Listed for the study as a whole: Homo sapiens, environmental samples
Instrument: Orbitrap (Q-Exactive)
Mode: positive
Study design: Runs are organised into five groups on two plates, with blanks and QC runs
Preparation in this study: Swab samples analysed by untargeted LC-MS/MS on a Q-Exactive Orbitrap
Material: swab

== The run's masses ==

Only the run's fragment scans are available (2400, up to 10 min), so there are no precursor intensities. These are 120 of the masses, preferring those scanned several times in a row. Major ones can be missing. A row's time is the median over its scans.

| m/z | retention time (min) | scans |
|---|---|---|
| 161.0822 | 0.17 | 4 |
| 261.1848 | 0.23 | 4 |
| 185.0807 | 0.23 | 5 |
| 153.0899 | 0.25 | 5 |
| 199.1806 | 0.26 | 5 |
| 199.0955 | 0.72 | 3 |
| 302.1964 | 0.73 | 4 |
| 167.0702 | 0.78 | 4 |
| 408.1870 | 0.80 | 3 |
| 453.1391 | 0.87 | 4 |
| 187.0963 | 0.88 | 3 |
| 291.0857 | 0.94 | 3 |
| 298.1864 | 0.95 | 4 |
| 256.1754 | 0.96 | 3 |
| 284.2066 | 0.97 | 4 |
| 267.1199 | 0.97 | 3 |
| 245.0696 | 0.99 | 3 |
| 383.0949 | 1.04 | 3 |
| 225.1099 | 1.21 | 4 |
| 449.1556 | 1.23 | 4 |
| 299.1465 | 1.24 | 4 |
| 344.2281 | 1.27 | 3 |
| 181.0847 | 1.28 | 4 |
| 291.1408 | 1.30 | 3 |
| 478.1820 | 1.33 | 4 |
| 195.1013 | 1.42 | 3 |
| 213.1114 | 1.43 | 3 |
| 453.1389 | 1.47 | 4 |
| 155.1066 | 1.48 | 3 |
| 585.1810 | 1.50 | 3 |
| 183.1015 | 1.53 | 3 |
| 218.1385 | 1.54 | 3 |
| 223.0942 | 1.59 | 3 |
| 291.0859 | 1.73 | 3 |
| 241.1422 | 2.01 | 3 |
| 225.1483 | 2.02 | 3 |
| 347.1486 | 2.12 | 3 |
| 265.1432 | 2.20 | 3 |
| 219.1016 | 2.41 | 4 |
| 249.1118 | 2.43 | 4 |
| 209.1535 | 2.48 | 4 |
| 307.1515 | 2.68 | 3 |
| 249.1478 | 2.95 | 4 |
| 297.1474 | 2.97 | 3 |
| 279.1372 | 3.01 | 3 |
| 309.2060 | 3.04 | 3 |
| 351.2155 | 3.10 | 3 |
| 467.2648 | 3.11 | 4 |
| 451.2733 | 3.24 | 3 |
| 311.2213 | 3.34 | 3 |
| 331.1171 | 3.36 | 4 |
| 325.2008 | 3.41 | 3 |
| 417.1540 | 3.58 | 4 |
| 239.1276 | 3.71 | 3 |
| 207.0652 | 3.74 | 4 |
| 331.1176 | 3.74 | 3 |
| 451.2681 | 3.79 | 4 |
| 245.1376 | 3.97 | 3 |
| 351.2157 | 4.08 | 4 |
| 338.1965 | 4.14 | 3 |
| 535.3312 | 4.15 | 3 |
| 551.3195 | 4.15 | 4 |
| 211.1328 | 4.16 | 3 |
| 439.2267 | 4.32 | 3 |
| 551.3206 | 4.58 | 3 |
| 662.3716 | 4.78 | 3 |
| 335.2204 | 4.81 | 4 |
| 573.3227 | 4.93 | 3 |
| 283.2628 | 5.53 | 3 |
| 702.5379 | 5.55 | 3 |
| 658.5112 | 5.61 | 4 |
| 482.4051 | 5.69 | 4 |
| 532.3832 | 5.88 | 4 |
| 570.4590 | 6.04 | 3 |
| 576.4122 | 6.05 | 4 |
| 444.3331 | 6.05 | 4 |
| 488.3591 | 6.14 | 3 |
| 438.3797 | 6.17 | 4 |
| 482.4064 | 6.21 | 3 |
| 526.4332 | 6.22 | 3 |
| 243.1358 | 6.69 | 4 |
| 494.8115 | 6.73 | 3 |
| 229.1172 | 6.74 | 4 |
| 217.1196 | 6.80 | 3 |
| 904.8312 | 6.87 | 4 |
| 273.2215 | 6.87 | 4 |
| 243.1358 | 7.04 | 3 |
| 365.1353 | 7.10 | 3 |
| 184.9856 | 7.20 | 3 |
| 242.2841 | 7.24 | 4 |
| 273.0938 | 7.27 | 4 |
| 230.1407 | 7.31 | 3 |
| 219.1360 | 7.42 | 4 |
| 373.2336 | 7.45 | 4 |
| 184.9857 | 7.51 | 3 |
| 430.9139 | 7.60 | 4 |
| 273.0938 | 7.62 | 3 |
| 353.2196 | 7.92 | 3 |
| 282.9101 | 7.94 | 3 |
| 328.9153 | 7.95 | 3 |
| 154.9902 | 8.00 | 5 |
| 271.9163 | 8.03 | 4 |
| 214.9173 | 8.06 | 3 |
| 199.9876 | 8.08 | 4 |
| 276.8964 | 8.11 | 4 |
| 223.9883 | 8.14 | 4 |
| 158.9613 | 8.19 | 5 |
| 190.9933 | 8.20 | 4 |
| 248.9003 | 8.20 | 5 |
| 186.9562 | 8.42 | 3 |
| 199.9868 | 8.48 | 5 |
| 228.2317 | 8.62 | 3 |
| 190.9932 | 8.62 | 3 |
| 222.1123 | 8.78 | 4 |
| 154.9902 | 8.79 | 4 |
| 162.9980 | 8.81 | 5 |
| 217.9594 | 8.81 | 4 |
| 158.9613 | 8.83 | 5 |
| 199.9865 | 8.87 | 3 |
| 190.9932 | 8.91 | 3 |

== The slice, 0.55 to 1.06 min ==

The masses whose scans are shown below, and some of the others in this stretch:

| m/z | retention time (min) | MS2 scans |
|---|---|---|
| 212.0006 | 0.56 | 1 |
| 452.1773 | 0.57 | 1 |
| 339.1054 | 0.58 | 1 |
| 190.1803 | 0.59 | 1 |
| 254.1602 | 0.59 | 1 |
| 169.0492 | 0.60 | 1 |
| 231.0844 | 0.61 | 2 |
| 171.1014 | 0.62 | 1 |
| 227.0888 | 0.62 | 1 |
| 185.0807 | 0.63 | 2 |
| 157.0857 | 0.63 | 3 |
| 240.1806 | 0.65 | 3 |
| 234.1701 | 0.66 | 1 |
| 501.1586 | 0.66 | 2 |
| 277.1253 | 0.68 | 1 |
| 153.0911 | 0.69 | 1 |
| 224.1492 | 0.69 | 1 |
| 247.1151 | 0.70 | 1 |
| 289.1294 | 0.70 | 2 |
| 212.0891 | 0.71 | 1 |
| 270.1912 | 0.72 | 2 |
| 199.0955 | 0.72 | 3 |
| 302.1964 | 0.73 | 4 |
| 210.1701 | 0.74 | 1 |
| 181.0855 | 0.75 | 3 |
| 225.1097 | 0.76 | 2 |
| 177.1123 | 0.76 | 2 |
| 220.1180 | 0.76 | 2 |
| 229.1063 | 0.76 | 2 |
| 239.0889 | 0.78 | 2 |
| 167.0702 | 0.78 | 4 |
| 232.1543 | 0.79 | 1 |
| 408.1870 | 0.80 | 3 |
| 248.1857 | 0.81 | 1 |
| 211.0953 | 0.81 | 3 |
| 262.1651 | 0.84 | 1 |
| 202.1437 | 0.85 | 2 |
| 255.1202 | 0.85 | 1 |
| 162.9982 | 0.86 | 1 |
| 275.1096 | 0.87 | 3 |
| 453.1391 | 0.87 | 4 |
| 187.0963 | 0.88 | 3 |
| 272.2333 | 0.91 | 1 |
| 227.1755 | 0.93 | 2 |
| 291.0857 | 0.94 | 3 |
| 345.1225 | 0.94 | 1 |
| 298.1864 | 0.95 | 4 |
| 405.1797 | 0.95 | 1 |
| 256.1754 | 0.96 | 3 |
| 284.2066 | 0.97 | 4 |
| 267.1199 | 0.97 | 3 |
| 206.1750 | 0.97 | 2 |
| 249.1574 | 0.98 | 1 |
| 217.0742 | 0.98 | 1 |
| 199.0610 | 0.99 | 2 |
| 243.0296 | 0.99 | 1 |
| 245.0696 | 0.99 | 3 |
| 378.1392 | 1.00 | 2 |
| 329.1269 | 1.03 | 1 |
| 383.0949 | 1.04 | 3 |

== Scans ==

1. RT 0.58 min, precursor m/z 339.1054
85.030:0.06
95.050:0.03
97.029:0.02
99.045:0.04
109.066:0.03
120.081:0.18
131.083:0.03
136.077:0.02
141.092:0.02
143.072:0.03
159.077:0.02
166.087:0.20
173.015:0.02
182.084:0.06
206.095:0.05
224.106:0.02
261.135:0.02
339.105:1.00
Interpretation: By mass alone: 166.087 C9H12NO2+, 120.081 C8H10N+. Commonly read as 120.081 (phenylalanine immonium), though other structures fit.

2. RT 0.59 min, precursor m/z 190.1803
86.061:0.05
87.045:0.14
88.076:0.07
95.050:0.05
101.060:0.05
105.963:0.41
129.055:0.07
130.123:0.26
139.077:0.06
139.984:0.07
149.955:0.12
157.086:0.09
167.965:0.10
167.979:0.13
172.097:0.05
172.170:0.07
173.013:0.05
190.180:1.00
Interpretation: Likely formula C10H23NO2 ([M+H]+, ion C10H24NO2+).

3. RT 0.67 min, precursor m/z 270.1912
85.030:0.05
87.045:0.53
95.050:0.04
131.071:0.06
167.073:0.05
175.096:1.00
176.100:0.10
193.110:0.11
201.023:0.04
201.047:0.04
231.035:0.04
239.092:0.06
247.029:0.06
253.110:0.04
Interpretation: Likely formula C11H24O6 ([M+NH4]+, ion C11H28NO6+). This scan alone may not settle the call. (p = 0.74).
Peak assignments: m/z 175.096 C8H15O4+ | m/z 131.071 C6H11O3+ | m/z 87.045 C4H7O2+

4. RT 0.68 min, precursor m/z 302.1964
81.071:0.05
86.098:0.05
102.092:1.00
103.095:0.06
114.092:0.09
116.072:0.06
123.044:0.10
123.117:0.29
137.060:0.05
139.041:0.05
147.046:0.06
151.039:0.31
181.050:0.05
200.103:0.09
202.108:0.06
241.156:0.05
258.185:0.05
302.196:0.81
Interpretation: [M+H]+ of C15H27NO5; best candidate, uncertain: CC1(C)CC(OC(=O)CCC(=O)O)CC(C)(C)N1CCO. (p = 0.70).
Peak assignments: m/z 302.196 C15H28NO5+ (precursor) | m/z 202.108 C9H16NO4+ | m/z 151.039 C8H7O3+ | m/z 137.060 C8H9O2+ | m/z 123.117 C9H15+ | m/z 123.044 C7H7O2+ | m/z 114.092 C6H12NO+ | m/z 102.092 C5H12NO+
Possible structures for C15H27NO5 [M+H]+ (probability): CC1(C)CC(OC(=O)CCC(=O)O)CC(C)(C)N1CCO (0.70) | something else (0.30)

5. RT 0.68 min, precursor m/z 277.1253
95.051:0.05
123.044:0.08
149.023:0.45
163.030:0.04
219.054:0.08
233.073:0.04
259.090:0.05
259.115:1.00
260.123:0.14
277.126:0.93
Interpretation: Likely formula C10H22O7 ([M+Na]+, ion C10H22NaO7+). (p = 0.73).
Peak assignments: m/z 277.126 C10H22NaO7+ (precursor) | m/z 259.115 C10H20NaO6+ (H2O lost) | m/z 123.044 C7H7O2+

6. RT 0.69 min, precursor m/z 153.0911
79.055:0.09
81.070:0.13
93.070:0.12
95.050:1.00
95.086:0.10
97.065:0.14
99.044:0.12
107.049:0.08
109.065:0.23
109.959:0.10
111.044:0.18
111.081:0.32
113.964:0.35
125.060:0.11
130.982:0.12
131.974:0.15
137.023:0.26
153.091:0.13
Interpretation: Likely formula C9H12O2 ([M+H]+, ion C9H13O2+). (p = 0.70).
Peak assignments: m/z 153.091 C9H13O2+ (precursor) | m/z 125.060 C7H9O2+ (C2H4 lost) | m/z 111.081 C7H11O+ (C2H2O lost) | m/z 111.044 C6H7O2+ (C3H6 lost) | m/z 109.065 C7H9O+ (C2H4O lost) | m/z 107.049 C7H7O+ (C2H6O lost) | m/z 99.044 C5H7O2+ (C4H6 lost) | m/z 97.065 C6H9O+ (C3H4O lost) | m/z 95.086 C7H11+ (C2H2O2 lost) | m/z 95.050 C6H7O+ (C3H6O lost) | m/z 93.070 C7H9+ (C2H4O2 lost) | m/z 81.070 C6H9+ (C3H4O2 lost) | m/z 79.055 C6H7+ (C3H6O2 lost)

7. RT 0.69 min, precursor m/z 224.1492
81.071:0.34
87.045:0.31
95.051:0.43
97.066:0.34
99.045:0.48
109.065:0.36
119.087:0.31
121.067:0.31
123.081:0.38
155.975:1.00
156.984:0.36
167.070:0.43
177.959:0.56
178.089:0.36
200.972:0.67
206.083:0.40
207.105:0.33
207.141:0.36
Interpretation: Composition C9H22NO5+; not identified further. This ion alone may not settle the call. Much of the strong signal is not assigned to this ion.

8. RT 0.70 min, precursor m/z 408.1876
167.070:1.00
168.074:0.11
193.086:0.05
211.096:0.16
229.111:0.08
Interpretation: [M+NH4]+ of C17H26O10; a weak lead is COc1cc(CC(O)CO)cc(OC)c1OC1OC(CO)C(O)C(O)C1O or something close to it. (p = 0.53).
Peak assignments: m/z 211.096 C11H15O4+ | m/z 193.086 C11H13O3+ | m/z 167.070 C9H11O3+

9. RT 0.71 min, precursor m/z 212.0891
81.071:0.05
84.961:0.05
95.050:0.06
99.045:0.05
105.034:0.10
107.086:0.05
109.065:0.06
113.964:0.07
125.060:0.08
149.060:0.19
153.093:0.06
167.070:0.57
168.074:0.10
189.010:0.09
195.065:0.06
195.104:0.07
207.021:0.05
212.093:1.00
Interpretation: By mass alone: 99.045 C5H7O2+, 81.071 C6H9+.

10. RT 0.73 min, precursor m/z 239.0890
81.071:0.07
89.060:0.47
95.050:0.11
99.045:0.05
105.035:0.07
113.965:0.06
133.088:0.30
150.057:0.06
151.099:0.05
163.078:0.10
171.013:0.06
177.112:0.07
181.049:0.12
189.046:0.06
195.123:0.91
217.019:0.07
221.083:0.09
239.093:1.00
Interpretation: By mass alone: 95.050 C6H7O+, 89.060 C4H9O2+. Commonly read as 89.060 (polyethylene glycol unit), though other structures fit.

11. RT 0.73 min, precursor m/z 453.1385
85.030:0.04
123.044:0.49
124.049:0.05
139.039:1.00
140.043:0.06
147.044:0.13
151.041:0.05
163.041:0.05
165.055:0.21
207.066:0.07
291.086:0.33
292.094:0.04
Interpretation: [M+H]+ of C21H24O11; a weak lead is Catechin 7-O-glucopyranoside, OCC1OC(Oc2cc(O)c3c(c2)OC(c2ccc(O)c(O)c2)C(O)C3)C(O)C(O)C1O or something close to it. (p = 0.50). Likely class: Flavonoids.
Peak assignments: m/z 291.086 C15H15O6+ | m/z 207.066 C11H11O4+ | m/z 165.055 C9H9O3+ | m/z 147.044 C9H7O2+ | m/z 139.039 C7H7O3+ | m/z 123.044 C7H7O2+

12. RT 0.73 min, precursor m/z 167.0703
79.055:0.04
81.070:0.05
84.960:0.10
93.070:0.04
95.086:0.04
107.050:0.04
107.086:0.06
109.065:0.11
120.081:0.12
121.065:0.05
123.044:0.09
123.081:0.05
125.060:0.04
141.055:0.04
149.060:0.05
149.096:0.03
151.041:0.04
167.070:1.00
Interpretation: Neutral losses: H2O to 149.060, C2H2O to 125.060, CH2O2 to 121.065, C3H2O3 to 81.070. By mass alone: 141.055 C7H9O3+, 125.060 C7H9O2+, 123.044 C7H7O2+, 121.065 C8H9O+, 109.065 C7H9O+, 107.086 C8H11+, 107.050 C7H7O+, 95.086 C7H11+, 93.070 C7H9+, 81.070 C6H9+, 79.055 C6H7+.

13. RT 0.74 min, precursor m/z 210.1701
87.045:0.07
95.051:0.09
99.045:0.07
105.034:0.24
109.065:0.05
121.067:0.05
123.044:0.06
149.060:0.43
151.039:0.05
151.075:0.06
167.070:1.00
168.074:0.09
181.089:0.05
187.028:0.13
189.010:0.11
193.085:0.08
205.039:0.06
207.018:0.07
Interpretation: No confident match or formula.

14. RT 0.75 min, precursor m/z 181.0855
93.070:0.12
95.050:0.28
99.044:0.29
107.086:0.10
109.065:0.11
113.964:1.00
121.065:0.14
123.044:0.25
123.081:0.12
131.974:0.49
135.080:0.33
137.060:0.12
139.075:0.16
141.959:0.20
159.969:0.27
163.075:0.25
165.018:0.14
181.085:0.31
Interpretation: Best ion formula, uncertain: C10H13O3+. (p = 0.67).
Peak assignments: m/z 181.085 C10H13O3+ (precursor) | m/z 163.075 C10H11O2+ (H2O lost) | m/z 139.075 C8H11O2+ (C2H2O lost) | m/z 137.060 C8H9O2+ (C2H4O lost) | m/z 123.044 C7H7O2+ (C3H6O lost) | m/z 121.065 C8H9O+ (C2H4O2 lost) | m/z 109.065 C7H9O+ (C3H4O2 lost) | m/z 107.086 C8H11+ (C2H2O3 lost) | m/z 99.044 C5H7O2+ (C5H6O lost) | m/z 95.050 C6H7O+ (C4H6O2 lost) | m/z 93.070 C7H9+ (C3H4O3 lost)

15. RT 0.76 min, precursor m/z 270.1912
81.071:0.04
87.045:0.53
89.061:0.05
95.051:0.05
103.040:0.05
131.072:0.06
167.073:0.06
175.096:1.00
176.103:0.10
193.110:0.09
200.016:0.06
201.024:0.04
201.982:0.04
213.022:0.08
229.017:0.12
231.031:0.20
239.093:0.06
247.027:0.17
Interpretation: Likely formula C11H24O6 ([M+NH4]+, ion C11H28NO6+). This scan alone may not settle the call. (p = 0.74).
Peak assignments: m/z 175.096 C8H15O4+ | m/z 87.045 C4H7O2+

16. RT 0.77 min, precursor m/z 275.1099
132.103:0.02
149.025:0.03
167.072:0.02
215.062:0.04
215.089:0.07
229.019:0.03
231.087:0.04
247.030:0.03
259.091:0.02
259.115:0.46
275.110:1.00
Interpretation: Best ion formula, uncertain: C10H20NaO7+.

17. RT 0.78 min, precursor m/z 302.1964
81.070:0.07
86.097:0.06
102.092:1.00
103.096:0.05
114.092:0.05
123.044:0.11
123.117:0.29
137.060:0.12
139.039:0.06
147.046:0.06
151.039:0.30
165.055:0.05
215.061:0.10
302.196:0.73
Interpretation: [M+H]+ of C15H27NO5, probably CC1(C)CC(OC(=O)CCC(=O)O)CC(C)(C)N1CCO. (p = 0.70).
Peak assignments: m/z 302.196 C15H28NO5+ (precursor) | m/z 165.055 C9H9O3+ | m/z 151.039 C8H7O3+ | m/z 139.039 C7H7O3+ | m/z 137.060 C8H9O2+ | m/z 123.117 C9H15+ | m/z 123.044 C7H7O2+ | m/z 114.092 C6H12NO+ | m/z 102.092 C5H12NO+ | m/z 86.097 C5H12N+ | m/z 81.070 C6H9+
Possible structures for C15H27NO5 [M+H]+ (probability): CC1(C)CC(OC(=O)CCC(=O)O)CC(C)(C)N1CCO (0.70) | something else (0.30)

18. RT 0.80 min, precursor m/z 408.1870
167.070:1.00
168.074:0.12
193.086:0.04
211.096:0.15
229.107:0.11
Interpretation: [M+NH4]+ of C17H26O10; a weak lead is COc1cc(CC(O)CO)cc(OC)c1OC1OC(CO)C(O)C(O)C1O or something close to it. (p = 0.53).
Peak assignments: m/z 229.107 C11H17O5+ | m/z 211.096 C11H15O4+ | m/z 193.086 C11H13O3+ | m/z 167.070 C9H11O3+

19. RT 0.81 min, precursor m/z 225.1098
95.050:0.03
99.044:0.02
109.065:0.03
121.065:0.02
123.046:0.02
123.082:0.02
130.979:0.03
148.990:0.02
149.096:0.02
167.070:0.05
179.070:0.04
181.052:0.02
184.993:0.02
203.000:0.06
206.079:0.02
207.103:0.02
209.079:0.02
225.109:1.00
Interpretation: Best ion formula, uncertain: C10H18NaO4+. This scan alone may not settle the call.

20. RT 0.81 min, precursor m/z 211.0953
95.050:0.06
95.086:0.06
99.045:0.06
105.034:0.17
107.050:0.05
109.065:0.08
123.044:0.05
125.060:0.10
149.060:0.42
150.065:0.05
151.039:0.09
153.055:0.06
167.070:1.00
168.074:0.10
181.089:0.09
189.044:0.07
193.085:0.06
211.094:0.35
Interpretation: By mass alone: 153.055 C8H9O3+, 125.060 C7H9O2+, 123.044 C7H7O2+, 109.065 C7H9O+, 107.050 C7H7O+, 99.045 C5H7O2+, 95.086 C7H11+, 95.050 C6H7O+.

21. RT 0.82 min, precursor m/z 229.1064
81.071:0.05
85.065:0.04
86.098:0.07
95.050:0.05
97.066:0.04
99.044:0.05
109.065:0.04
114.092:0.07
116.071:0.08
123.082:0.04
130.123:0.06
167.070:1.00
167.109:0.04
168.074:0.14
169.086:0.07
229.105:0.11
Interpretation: Likely formula C11H16O5 ([M+H]+, ion C11H17O5+). This scan alone may not settle the call. (p = 0.91).
Peak assignments: m/z 229.105 C11H17O5+ (precursor) | m/z 169.086 C9H13O3+ (C2H4O2 lost) | m/z 167.070 C9H11O3+ (C2H6O2 lost) | m/z 109.065 C7H9O+ | m/z 99.044 C5H7O2+ | m/z 95.050 C6H7O+ | m/z 85.065 C5H9O+

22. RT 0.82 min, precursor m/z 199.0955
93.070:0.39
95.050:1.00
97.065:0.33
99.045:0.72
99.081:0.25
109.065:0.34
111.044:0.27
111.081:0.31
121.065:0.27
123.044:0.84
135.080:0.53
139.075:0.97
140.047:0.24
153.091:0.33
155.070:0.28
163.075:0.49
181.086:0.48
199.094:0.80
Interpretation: Neutral losses: H2O to 181.086, 2 H2O to 163.075, CH2O2 to 153.091, C2H4O2 to 139.075. By mass alone: 155.070 C8H11O3+, 123.044 C7H7O2+, 121.065 C8H9O+, 111.081 C7H11O+, 111.044 C6H7O2+, 109.065 C7H9O+, 99.081 C6H11O+, 99.045 C5H7O2+, 97.065 C6H9O+, 95.050 C6H7O+, 93.070 C7H9+.

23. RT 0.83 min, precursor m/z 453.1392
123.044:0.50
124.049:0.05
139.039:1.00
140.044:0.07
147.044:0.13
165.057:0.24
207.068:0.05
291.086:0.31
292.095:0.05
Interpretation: [M+H]+ of C21H24O11; a weak lead is Catechin 7-O-glucopyranoside, OCC1OC(Oc2cc(O)c3c(c2)OC(c2ccc(O)c(O)c2)C(O)C3)C(O)C(O)C1O or something close to it. (p = 0.50). Likely class: Flavonoids.
Peak assignments: m/z 291.086 C15H15O6+ | m/z 147.044 C9H7O2+ | m/z 139.039 C7H7O3+ | m/z 123.044 C7H7O2+

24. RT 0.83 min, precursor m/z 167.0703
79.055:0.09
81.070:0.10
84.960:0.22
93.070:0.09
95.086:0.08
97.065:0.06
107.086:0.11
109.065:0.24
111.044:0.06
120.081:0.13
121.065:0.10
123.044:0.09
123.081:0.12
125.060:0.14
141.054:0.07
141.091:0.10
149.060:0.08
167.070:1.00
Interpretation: Neutral losses: C2H2O to 125.060, CH2O2 to 121.065, C2H2O3 to 93.070, C3H2O3 to 81.070. By mass alone: 141.054 C7H9O3+, 125.060 C7H9O2+, 123.044 C7H7O2+, 121.065 C8H9O+, 111.044 C6H7O2+, 109.065 C7H9O+, 107.086 C8H11+, 97.065 C6H9O+, 95.086 C7H11+, 93.070 C7H9+, 81.070 C6H9+, 79.055 C6H7+.

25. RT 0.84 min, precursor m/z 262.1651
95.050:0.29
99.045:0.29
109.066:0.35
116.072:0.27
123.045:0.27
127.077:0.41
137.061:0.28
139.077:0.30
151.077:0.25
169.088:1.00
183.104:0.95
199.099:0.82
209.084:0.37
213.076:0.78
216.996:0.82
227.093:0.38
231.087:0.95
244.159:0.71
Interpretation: Best ion formula, uncertain: C12H24NO5+. This scan alone may not settle the call.

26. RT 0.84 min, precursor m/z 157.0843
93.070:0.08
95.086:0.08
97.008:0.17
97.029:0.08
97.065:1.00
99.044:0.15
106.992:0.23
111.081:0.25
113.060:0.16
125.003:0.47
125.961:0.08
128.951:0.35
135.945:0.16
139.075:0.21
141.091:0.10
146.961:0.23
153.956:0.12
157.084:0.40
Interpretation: By mass alone: 141.091 C8H13O2+, 113.060 C6H9O2+, 111.081 C7H11O+, 99.044 C5H7O2+, 97.029 C5H5O2+.

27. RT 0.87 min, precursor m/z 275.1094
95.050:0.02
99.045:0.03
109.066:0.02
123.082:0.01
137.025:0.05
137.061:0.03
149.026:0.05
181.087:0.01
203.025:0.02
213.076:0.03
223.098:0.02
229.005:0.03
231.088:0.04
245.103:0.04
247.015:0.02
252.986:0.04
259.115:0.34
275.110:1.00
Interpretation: Best ion formula, uncertain: C10H20NaO7+. This scan alone may not settle the call.

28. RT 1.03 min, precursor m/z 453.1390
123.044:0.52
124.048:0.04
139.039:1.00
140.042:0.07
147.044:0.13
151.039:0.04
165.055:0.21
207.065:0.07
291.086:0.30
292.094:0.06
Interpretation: [M+H]+ of C21H24O11; a weak lead is Catechin 7-O-glucopyranoside, OCC1OC(Oc2cc(O)c3c(c2)OC(c2ccc(O)c(O)c2)C(O)C3)C(O)C(O)C1O or something close to it. (p = 0.50). Likely class: Flavonoids.
Peak assignments: m/z 291.086 C15H15O6+ | m/z 207.065 C11H11O4+ | m/z 165.055 C9H9O3+ | m/z 151.039 C8H7O3+ | m/z 147.044 C9H7O2+ | m/z 139.039 C7H7O3+ | m/z 123.044 C7H7O2+

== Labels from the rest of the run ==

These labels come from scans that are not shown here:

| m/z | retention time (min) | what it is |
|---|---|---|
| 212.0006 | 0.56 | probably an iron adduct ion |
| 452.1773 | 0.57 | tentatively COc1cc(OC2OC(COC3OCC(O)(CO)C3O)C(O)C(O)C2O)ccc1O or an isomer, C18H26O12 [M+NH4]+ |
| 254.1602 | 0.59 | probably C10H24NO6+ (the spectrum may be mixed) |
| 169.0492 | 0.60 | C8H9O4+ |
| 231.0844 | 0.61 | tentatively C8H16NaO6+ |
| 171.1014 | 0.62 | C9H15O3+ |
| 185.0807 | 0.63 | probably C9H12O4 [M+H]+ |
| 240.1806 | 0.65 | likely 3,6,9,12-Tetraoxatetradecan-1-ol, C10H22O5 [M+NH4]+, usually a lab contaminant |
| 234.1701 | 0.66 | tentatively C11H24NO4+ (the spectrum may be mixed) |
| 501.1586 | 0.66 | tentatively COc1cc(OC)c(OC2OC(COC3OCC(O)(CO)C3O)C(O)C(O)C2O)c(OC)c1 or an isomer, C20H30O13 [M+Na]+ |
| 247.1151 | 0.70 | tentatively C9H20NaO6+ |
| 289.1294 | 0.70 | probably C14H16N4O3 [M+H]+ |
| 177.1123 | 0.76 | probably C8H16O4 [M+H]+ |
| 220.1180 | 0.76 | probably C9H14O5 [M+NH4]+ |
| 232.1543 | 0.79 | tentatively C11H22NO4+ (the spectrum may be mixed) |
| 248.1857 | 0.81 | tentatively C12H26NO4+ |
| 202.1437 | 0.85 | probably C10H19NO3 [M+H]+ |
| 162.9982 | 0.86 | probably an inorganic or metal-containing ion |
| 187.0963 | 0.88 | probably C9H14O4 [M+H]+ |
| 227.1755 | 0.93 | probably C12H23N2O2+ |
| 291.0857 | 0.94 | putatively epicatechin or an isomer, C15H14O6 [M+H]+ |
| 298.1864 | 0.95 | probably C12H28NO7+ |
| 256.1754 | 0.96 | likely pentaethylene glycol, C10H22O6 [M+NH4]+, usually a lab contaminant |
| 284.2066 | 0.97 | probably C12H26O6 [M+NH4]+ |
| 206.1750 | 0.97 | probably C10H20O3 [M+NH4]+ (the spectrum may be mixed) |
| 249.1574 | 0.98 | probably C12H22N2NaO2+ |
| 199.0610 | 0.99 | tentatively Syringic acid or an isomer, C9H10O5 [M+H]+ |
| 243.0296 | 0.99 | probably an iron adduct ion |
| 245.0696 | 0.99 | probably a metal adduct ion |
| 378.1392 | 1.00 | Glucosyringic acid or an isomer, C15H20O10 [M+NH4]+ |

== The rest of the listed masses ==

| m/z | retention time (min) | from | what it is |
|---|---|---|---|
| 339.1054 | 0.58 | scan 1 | unassigned |
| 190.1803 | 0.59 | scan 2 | probably C10H23NO2 [M+H]+ |
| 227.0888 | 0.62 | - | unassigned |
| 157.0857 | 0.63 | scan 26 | unassigned |
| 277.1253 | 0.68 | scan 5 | probably C10H22O7 [M+Na]+ |
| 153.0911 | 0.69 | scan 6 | probably C9H12O2 [M+H]+ |
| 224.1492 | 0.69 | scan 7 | probably C9H22NO5+ (the spectrum may be mixed) |
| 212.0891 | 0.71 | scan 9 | unassigned |
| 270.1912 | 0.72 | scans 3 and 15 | probably C11H24O6 [M+NH4]+ |
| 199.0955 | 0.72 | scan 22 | unassigned |
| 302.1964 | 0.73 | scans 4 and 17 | likely CC1(C)CC(OC(=O)CCC(=O)O)CC(C)(C)N1CCO, C15H27NO5 [M+H]+, usually a lab contaminant |
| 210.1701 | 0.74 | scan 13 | unassigned |
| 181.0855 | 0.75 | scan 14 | tentatively C10H13O3+ |
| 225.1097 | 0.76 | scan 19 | tentatively C10H18NaO4+ |
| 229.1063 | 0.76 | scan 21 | probably C11H16O5 [M+H]+ |
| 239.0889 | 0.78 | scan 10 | unassigned |
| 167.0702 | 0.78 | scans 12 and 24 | unassigned |
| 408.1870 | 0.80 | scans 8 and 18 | tentatively COc1cc(CC(O)CO)cc(OC)c1OC1OC(CO)C(O)C(O)C1O or an isomer, C17H26O10 [M+NH4]+ |
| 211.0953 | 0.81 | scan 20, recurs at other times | unassigned (perhaps background, or a peak's tail) |
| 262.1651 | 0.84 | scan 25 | tentatively C12H24NO5+ |
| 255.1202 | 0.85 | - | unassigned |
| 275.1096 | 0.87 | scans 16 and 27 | tentatively C10H20NaO7+ |
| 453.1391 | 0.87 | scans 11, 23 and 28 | tentatively Catechin 7-O-glucopyranoside or an isomer, C21H24O11 [M+H]+ |
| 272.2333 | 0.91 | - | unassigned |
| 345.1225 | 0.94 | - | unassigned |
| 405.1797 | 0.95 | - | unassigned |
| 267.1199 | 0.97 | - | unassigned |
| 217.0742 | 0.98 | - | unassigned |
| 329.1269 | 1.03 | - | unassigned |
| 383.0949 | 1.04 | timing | probably [M+Na]+ of the molecule that gives 378.1392 (Glucosyringic acid or an isomer) |

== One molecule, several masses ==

- At 1.00 min, 2 masses probably come from one molecule, Glucosyringic acid or an isomer (C15H20O10): 378.1392 [M+NH4]+ and 383.0949 [M+Na]+.